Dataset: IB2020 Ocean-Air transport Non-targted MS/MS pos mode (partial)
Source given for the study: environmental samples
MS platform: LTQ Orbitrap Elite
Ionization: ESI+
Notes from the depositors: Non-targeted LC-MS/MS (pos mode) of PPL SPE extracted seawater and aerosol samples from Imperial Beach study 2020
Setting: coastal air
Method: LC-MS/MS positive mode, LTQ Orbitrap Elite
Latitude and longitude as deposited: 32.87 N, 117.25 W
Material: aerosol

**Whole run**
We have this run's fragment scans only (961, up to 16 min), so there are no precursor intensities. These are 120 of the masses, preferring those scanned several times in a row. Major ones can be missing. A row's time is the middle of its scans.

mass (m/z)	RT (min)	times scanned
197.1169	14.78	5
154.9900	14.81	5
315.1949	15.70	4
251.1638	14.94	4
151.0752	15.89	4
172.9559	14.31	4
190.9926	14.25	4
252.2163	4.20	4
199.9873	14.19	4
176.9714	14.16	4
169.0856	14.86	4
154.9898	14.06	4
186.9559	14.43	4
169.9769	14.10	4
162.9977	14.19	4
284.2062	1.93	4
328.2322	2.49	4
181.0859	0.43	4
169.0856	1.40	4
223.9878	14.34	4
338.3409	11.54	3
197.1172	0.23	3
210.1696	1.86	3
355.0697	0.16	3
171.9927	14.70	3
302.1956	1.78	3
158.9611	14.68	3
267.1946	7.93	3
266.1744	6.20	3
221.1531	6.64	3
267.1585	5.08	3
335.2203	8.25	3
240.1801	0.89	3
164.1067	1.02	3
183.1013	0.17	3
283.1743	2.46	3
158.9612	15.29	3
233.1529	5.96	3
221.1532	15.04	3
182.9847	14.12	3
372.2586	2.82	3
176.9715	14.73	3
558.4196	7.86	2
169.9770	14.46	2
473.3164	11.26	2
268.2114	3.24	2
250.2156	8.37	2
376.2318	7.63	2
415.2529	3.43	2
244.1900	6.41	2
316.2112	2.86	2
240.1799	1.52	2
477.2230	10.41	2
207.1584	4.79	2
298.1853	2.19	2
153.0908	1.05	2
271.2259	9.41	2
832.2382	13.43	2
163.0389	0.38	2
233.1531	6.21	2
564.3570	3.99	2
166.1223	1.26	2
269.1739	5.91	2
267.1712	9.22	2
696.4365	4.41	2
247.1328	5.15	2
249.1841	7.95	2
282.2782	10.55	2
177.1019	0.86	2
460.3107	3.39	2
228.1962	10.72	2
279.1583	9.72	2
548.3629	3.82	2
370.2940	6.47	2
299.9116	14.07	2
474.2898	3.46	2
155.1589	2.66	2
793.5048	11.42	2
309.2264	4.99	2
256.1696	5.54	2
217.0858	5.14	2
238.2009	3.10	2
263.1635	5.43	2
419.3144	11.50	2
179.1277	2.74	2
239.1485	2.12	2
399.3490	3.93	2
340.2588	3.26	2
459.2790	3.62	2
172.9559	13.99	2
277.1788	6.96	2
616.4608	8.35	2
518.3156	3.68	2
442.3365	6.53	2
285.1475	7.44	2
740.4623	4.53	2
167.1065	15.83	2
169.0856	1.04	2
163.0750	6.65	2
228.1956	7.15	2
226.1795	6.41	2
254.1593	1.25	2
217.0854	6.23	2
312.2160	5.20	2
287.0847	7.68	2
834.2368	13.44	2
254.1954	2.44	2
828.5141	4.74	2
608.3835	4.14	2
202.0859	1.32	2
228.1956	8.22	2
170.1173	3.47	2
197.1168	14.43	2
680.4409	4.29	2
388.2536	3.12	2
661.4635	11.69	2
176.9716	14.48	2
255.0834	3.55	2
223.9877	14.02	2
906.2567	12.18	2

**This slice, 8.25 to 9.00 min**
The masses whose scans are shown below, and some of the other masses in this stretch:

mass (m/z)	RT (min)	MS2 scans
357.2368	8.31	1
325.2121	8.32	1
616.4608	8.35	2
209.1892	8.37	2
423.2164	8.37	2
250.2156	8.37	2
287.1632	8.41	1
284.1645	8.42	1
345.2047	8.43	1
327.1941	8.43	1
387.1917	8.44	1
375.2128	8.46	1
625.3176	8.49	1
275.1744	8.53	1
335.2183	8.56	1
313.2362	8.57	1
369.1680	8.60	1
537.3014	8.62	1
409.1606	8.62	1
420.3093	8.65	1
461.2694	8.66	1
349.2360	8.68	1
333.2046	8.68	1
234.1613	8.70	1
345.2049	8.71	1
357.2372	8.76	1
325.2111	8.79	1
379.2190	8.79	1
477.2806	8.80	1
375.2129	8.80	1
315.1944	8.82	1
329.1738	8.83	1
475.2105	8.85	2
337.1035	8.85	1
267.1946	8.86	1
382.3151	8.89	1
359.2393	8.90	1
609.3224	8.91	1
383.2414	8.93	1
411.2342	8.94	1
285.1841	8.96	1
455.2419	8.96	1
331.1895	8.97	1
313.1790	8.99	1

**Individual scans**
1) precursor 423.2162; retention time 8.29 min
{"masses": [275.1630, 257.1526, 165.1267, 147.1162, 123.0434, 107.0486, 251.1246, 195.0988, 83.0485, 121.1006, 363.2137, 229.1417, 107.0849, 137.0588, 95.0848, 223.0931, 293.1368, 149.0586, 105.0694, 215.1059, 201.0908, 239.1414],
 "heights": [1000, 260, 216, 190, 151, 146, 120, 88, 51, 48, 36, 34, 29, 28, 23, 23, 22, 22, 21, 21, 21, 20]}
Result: Tentative composition C26H31O5+. Confidence 0.63.
Peak formulas, by exact mass: 83.0485: C5H7O+ | 107.0486: C7H7O+ | 121.1006: C9H13+ | 123.0434: C7H7O2+ | 147.1162: C11H15+ | 165.1267: C11H17O+ | 257.1526: C17H21O2+ | 275.1630: C17H23O3+

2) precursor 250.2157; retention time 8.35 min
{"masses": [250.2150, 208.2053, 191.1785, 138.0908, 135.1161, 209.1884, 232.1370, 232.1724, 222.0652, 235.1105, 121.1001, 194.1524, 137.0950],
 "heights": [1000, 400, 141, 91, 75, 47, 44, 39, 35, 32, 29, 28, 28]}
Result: Ion formula C16H28NO+; adduct and structure open. Confidence 0.99.
Peak formulas, by exact mass: 121.1001: C9H13+ | 135.1161: C10H15+ | 137.0950: C9H13O+ | 138.0908: C8H12NO+ | 191.1785: C14H23+ | 194.1524: C12H20NO+ | 208.2053: C14H26N+ | 209.1884: C14H25O+ | 250.2150: C16H28NO+ precursor

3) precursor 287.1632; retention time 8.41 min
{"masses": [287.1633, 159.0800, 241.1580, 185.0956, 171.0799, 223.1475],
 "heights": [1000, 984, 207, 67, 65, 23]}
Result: Ion formula C18H23O3+; adduct and structure open. Confidence 1.00.
Peak formulas, by exact mass: 159.0800: C11H11O+ | 171.0799: C12H11O+ | 185.0956: C13H13O+ | 241.1580: C17H21O+ | 287.1633: C18H23O3+ precursor

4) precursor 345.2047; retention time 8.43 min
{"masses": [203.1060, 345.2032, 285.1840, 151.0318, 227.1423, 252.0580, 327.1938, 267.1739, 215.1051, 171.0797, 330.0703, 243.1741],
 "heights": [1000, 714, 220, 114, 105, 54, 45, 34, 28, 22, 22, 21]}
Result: Likely formula C21H28O4 ([M+H]+, ion C21H29O4+). Confidence 0.97. Likely class: Prenol lipids.
Peak formulas, by exact mass: 203.1060: C13H15O2+ | 227.1423: C16H19O+ | 285.1840: C19H25O2+ | 327.1938: C21H27O3+ | 345.2032: C21H29O4+ precursor
Possible structures for C21H28O4 [M+H]+ (probability): COC(=O)C1(C)CCCC2(C)c3cc(OC)c(C(C)=O)cc3CCC12 (0.24) | Methyl 15-hydroxy-7-oxodehydroabietate, COC(=O)C1(C)CCCC2(C)c3ccc(C(C)(C)O)cc3C(=O)CC12 (0.12) | COC(=O)C1(C)CCCC2(C)c3cc(O)c(C(C)C)cc3C(=O)CC12 (0.04) | not listed (0.60)

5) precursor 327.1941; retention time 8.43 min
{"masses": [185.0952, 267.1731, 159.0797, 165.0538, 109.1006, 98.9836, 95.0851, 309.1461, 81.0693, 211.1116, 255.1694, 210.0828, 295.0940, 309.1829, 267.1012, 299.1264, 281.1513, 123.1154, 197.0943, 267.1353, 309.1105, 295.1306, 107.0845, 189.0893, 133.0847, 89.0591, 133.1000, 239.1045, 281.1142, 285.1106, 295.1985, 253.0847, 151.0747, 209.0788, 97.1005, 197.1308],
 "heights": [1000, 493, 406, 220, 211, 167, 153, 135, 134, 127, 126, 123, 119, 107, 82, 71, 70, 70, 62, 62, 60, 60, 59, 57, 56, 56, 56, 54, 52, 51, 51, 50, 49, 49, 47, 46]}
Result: Ion formula C21H27O3+; adduct and structure open. Confidence 1.00.
Peak formulas, by exact mass: 81.0693: C6H9+ | 95.0851: C7H11+ | 97.1005: C7H13+ | 107.0845: C8H11+ | 109.1006: C8H13+ | 123.1154: C9H15+ | 133.1000: C10H13+ | 151.0747: C9H11O2+ | 159.0797: C11H11O+ | 165.0538: C9H9O3+ | 185.0952: C13H13O+ | 197.1308: C15H17+ | 211.1116: C15H15O+ | 267.1731: C19H23O+ | 309.1829: C21H25O2+

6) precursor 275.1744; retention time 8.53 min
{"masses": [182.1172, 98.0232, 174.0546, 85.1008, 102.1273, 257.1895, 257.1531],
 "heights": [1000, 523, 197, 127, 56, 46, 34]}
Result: Likely formula C16H22N2O2 ([M+H]+, ion C16H23N2O2+). Confidence 0.97. Likely class: Benzene and substituted derivatives.
Peak formulas, by exact mass: 85.1008: C6H13+ | 98.0232: C4H4NO2+ | 102.1273: C6H16N+ | 174.0546: C10H8NO2+ | 182.1172: C10H16NO2+

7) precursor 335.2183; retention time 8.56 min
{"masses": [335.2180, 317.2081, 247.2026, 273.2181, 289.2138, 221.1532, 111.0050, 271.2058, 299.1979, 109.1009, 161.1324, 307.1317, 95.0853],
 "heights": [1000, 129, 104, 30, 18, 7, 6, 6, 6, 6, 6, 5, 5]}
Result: Likely formula C18H32O4 ([M+Na]+, ion C18H32NaO4+). Confidence 0.98.
Peak formulas, by exact mass: 109.1009: C8H13+ | 111.0050: C3H4NaO3+ | 161.1324: C12H17+ | 221.1532: C14H21O2+ | 247.2026: C15H28NaO+ | 273.2181: C17H30NaO+ | 317.2081: C18H30NaO3+ | 335.2180: C18H32NaO4+ precursor

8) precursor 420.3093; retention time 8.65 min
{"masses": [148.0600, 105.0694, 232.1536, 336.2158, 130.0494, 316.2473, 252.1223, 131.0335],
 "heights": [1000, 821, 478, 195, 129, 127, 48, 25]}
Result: Likely formula C25H41NO4 ([M+H]+, ion C25H42NO4+). Confidence 0.77.
Peak formulas, by exact mass: 105.0694: C8H9+ | 130.0494: C5H8NO3+ | 148.0600: C5H10NO4+ | 232.1536: C11H22NO4+ | 252.1223: C13H18NO4+ | 316.2473: C17H34NO4+ | 336.2158: C19H30NO4+

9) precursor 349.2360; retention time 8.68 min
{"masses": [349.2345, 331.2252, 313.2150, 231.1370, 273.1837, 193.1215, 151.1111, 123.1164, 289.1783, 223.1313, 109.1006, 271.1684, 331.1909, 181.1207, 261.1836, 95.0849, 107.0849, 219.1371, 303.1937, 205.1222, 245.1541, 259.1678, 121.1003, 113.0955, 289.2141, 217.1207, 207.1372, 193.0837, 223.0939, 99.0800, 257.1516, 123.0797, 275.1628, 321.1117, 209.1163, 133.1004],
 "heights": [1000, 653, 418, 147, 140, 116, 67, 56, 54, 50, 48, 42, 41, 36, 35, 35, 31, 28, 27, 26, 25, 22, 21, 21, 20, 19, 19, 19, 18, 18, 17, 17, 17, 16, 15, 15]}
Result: Ion formula C21H33O4+; adduct and structure open. Confidence 0.99.
Peak formulas, by exact mass: 95.0849: C7H11+ | 107.0849: C8H11+ | 109.1006: C8H13+ | 123.1164: C9H15+ | 151.1111: C10H15O+ | 181.1207: C11H17O2+ | 193.1215: C12H17O2+ | 219.1371: C14H19O2+ | 223.1313: C13H19O3+ | 231.1370: C15H19O2+ | 261.1836: C17H25O2+ | 271.1684: C18H23O2+ | 273.1837: C18H25O2+ | 289.1783: C18H25O3+ | 303.1937: C19H27O3+ | 313.2150: C21H29O2+ | 331.2252: C21H31O3+ | 349.2345: C21H33O4+ precursor

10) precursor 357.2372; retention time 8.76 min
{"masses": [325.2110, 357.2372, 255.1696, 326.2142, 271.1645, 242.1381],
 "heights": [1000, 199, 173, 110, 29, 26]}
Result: Ion formula C18H33N2O5+; adduct and structure open. Confidence 0.97.
Peak formulas, by exact mass: 255.1696: C13H23N2O3+ | 325.2110: C17H29N2O4+ | 357.2372: C18H33N2O5+ precursor

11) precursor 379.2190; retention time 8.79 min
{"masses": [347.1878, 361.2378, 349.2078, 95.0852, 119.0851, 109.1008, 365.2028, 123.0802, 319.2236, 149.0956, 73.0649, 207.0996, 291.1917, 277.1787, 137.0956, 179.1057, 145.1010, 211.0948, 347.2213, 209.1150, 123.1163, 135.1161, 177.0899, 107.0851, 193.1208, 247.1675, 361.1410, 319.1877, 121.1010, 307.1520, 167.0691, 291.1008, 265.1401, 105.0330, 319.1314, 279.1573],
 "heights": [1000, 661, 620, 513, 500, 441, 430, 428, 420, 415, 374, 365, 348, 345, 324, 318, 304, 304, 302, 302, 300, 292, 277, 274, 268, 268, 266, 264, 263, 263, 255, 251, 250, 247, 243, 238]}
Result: Neutral losses: CH2O to 349.2078. By mass alone: 149.0956 C10H13O+, 145.1010 C11H13+, 137.0956 C9H13O+, 135.1161 C10H15+, 123.1163 C9H15+, 123.0802 C8H11O+, 121.1010 C9H13+, 119.0851 C9H11+, 109.1008 C8H13+, 107.0851 C8H11+, 95.0852 C7H11+, 73.0649 C4H9O+.

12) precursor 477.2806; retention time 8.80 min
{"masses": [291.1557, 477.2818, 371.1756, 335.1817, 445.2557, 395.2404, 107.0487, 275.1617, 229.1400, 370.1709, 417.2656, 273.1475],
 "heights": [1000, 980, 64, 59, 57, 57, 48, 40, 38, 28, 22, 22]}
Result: Likely formula C25H42O7 ([M+Na]+, ion C25H42NaO7+). Confidence 0.97.
Peak formulas, by exact mass: 107.0487: C7H7O+ | 275.1617: C15H24NaO3+ | 291.1557: C15H24NaO4+ | 335.1817: C17H28NaO5+ | 445.2557: C24H38NaO6+ | 477.2818: C25H42NaO7+ precursor
Possible structures for C25H42O7 [M+Na]+ (probability): GEX1Q4, COC(C(C)O)C(C)C1OC1(C)CC(C)C=CC=C(CO)C1OC(CC(=O)O)CCC1C (0.06) | GEX1Q2, COC(C(C)O)C(C)C1OC1(C)CC(C)(O)C=CC=C(C)C1OC(CC(=O)O)CCC1C (0.04) | not listed (0.90)

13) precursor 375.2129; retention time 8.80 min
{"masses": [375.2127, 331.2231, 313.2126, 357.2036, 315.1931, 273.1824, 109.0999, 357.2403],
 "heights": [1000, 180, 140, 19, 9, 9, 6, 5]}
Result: Likely formula C20H32O5 ([M+Na]+, ion C20H32NaO5+). Confidence 0.96.
Peak formulas, by exact mass: 273.1824: C16H26NaO2+ | 313.2126: C19H30NaO2+ | 331.2231: C19H32NaO3+ | 375.2127: C20H32NaO5+ precursor
Possible structures for C20H32O5 [M+Na]+ (probability): Neorustmicin D, CCC1OC(=O)C(C)C(O)C(=O)CC(C)=CC(C)C(O)C(C)=CC1C (0.16) | Narbonolide, CCC1OC(=O)C(C)C(=O)C(C)C(O)C(C)CC(C)C(=O)C=CC1C (0.08) | Neorustmicin C, CCC1OC(=O)C(C)C(O)C(C)=CC(=O)CC(C)C(O)C(C)=CC1C (0.07) | not listed (0.69)

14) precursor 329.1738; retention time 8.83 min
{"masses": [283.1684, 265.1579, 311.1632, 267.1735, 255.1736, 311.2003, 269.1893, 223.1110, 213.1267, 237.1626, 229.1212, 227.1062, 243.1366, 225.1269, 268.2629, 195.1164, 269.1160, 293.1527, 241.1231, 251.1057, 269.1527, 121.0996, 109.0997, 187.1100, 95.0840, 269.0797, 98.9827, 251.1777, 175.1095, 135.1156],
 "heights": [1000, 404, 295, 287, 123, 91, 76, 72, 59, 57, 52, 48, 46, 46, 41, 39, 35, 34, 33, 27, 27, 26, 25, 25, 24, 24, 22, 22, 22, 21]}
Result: Likely formula C20H24O4 ([M+H]+, ion C20H25O4+). Confidence 0.81.
Peak formulas, by exact mass: 213.1267: C15H17O+ | 223.1110: C16H15O+ | 225.1269: C16H17O+ | 227.1062: C15H15O2+ | 229.1212: C15H17O2+ | 237.1626: C18H21+ | 243.1366: C16H19O2+ | 255.1736: C18H23O+ | 265.1579: C19H21O+ | 267.1735: C19H23O+ | 283.1684: C19H23O2+ | 311.1632: C20H23O3+

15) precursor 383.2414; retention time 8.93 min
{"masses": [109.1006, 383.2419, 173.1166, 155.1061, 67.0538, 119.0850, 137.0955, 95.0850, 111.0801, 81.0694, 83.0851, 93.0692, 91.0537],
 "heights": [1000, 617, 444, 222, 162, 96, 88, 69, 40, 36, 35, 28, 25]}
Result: Tentative composition C21H35O6+. This ion alone may not settle the call. Confidence 0.77.
Peak formulas, by exact mass: 67.0538: C5H7+ | 95.0850: C7H11+ | 109.1006: C8H13+ | 111.0801: C7H11O+ | 119.0850: C9H11+ | 137.0955: C9H13O+ | 155.1061: C9H15O2+ | 173.1166: C9H17O3+ | 383.2419: C21H35O6+ precursor

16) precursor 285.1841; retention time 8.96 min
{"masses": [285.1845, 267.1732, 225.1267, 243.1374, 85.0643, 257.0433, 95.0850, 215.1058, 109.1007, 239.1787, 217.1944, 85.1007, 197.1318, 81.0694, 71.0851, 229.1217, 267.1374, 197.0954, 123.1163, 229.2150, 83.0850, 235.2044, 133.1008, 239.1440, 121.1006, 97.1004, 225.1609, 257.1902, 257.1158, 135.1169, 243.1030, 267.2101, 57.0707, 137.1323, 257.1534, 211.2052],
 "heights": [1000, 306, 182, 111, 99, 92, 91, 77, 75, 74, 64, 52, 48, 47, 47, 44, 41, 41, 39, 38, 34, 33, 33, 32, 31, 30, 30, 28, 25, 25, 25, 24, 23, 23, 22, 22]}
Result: Ion formula C19H25O2+; adduct and structure open. Possibly formed in the source. Confidence 1.00.
Peak formulas, by exact mass: 71.0851: C5H11+ | 81.0694: C6H9+ | 83.0850: C6H11+ | 85.0643: C5H9O+ | 85.1007: C6H13+ | 95.0850: C7H11+ | 97.1004: C7H13+ | 109.1007: C8H13+ | 121.1006: C9H13+ | 123.1163: C9H15+ | 133.1008: C10H13+ | 135.1169: C10H15+ | 137.1323: C10H17+ | 197.0954: C14H13O+ | 197.1318: C15H17+ | 215.1058: C14H15O2+ | 225.1267: C16H17O+ | 229.1217: C15H17O2+ | 239.1787: C18H23+ | 243.1374: C16H19O2+ | 257.1534: C17H21O2+ | 267.1732: C19H23O+ | 285.1845: C19H25O2+ precursor

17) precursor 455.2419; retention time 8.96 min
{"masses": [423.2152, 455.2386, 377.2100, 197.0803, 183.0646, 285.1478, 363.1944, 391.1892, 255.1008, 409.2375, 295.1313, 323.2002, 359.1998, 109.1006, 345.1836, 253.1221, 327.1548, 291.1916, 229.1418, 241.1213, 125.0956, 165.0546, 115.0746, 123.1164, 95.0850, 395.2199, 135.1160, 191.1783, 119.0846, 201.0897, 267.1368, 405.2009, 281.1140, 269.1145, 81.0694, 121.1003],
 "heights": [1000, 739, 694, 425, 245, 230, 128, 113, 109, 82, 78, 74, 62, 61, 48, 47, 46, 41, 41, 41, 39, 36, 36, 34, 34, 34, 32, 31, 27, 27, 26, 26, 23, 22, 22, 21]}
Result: Tentative composition C27H35O6+. Confidence 0.69.
Peak formulas, by exact mass: 109.1006: C8H13+ | 183.0646: C9H11O4+ | 197.0803: C10H13O4+ | 229.1418: C12H21O4+ | 241.1213: C16H17O2+ | 253.1221: C17H17O2+ | 255.1008: C16H15O3+ | 285.1478: C18H21O3+ | 295.1313: C19H19O3+ | 323.2002: C22H27O2+ | 345.1836: C24H25O2+ | 359.1998: C25H27O2+ | 363.1944: C24H27O3+ | 377.2100: C25H29O3+ | 391.1892: C25H27O4+ | 423.2152: C26H31O5+ | 455.2386: C27H35O6+ precursor

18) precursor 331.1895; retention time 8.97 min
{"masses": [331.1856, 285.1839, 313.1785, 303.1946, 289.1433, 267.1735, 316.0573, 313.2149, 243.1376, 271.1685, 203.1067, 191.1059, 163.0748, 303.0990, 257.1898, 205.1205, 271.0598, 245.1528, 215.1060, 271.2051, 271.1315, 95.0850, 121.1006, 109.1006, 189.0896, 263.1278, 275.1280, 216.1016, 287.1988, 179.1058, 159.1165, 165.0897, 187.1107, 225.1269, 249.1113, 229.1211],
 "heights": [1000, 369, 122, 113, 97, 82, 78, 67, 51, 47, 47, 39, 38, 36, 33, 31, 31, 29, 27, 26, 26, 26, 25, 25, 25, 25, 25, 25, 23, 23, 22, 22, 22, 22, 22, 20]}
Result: [M+H]+ of C20H26O4. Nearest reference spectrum carnosol, CC(C)c1cc2c(c(O)c1O)C13CCCC(C)(C)C1CC2OC3=O; the fit is partial, so an isomer is as likely.
Peak formulas, by exact mass: 165.0897: C10H13O2+ | 189.0896: C12H13O2+ | 191.1059: C12H15O2+ | 203.1067: C13H15O2+ | 215.1060: C14H15O2+ | 225.1269: C16H17O+ | 229.1211: C15H17O2+ | 243.1376: C16H19O2+ | 245.1528: C16H21O2+ | 249.1113: C14H17O4+ | 257.1898: C18H25O+ | 263.1278: C15H19O4+ | 267.1735: C19H23O+ | 271.1315: C17H19O3+ | 271.1685: C18H23O2+ | 285.1839: C19H25O2+ | 287.1988: C19H27O2+ | 289.1433: C17H21O4+ | 303.1946: C19H27O3+ | 313.1785: C20H25O3+ | 331.1856: C20H27O4+ precursor

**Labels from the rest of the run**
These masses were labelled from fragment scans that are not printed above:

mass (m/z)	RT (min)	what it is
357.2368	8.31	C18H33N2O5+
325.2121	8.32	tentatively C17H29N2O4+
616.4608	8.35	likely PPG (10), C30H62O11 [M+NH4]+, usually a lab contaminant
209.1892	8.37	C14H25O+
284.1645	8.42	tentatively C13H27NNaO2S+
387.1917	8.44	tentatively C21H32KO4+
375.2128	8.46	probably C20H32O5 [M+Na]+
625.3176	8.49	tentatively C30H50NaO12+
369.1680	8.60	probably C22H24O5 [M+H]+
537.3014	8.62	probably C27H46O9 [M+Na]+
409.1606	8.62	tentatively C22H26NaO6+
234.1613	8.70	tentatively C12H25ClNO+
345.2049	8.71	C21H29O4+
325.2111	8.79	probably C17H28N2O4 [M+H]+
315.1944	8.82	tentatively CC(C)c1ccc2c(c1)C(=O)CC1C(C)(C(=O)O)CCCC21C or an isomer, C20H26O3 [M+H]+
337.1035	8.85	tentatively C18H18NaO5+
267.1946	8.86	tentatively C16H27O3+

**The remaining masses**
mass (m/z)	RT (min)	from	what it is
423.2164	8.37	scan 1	tentatively C26H31O5+
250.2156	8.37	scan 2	C16H28NO+
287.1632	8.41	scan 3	C18H23O3+
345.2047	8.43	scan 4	probably C21H28O4 [M+H]+
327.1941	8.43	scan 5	C21H27O3+
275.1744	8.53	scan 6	probably C16H22N2O2 [M+H]+
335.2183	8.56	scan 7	probably C18H32O4 [M+Na]+
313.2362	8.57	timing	probably [M+H]+ of the molecule that gives 335.2183 (C18H32O4)
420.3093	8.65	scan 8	probably C25H41NO4 [M+H]+
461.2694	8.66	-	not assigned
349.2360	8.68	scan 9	C21H33O4+
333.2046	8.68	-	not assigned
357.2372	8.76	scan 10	C18H33N2O5+
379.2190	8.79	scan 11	not assigned
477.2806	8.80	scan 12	probably C25H42O7 [M+Na]+
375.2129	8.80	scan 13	probably C20H32O5 [M+Na]+
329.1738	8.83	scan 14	probably C20H24O4 [M+H]+
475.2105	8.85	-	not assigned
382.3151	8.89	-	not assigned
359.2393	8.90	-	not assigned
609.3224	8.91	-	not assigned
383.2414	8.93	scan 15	tentatively C21H35O6+
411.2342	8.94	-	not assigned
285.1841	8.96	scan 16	C19H25O2+
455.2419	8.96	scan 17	tentatively C27H35O6+
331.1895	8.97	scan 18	tentatively carnosol or an isomer, C20H26O4 [M+H]+
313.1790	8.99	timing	probably [M+H-H2O]+ of the molecule that gives 331.1895 (tentatively carnosol or an isomer)

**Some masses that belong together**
- At 8.56 min, 2 masses probably come from one molecule, C18H32O4: 335.2183 [M+Na]+ and 313.2362 [M+H]+.
- At 8.97 min, 2 masses probably come from one molecule, tentatively carnosol or an isomer (C20H26O4): 331.1895 [M+H]+ and 313.1790 [M+H-H2O]+.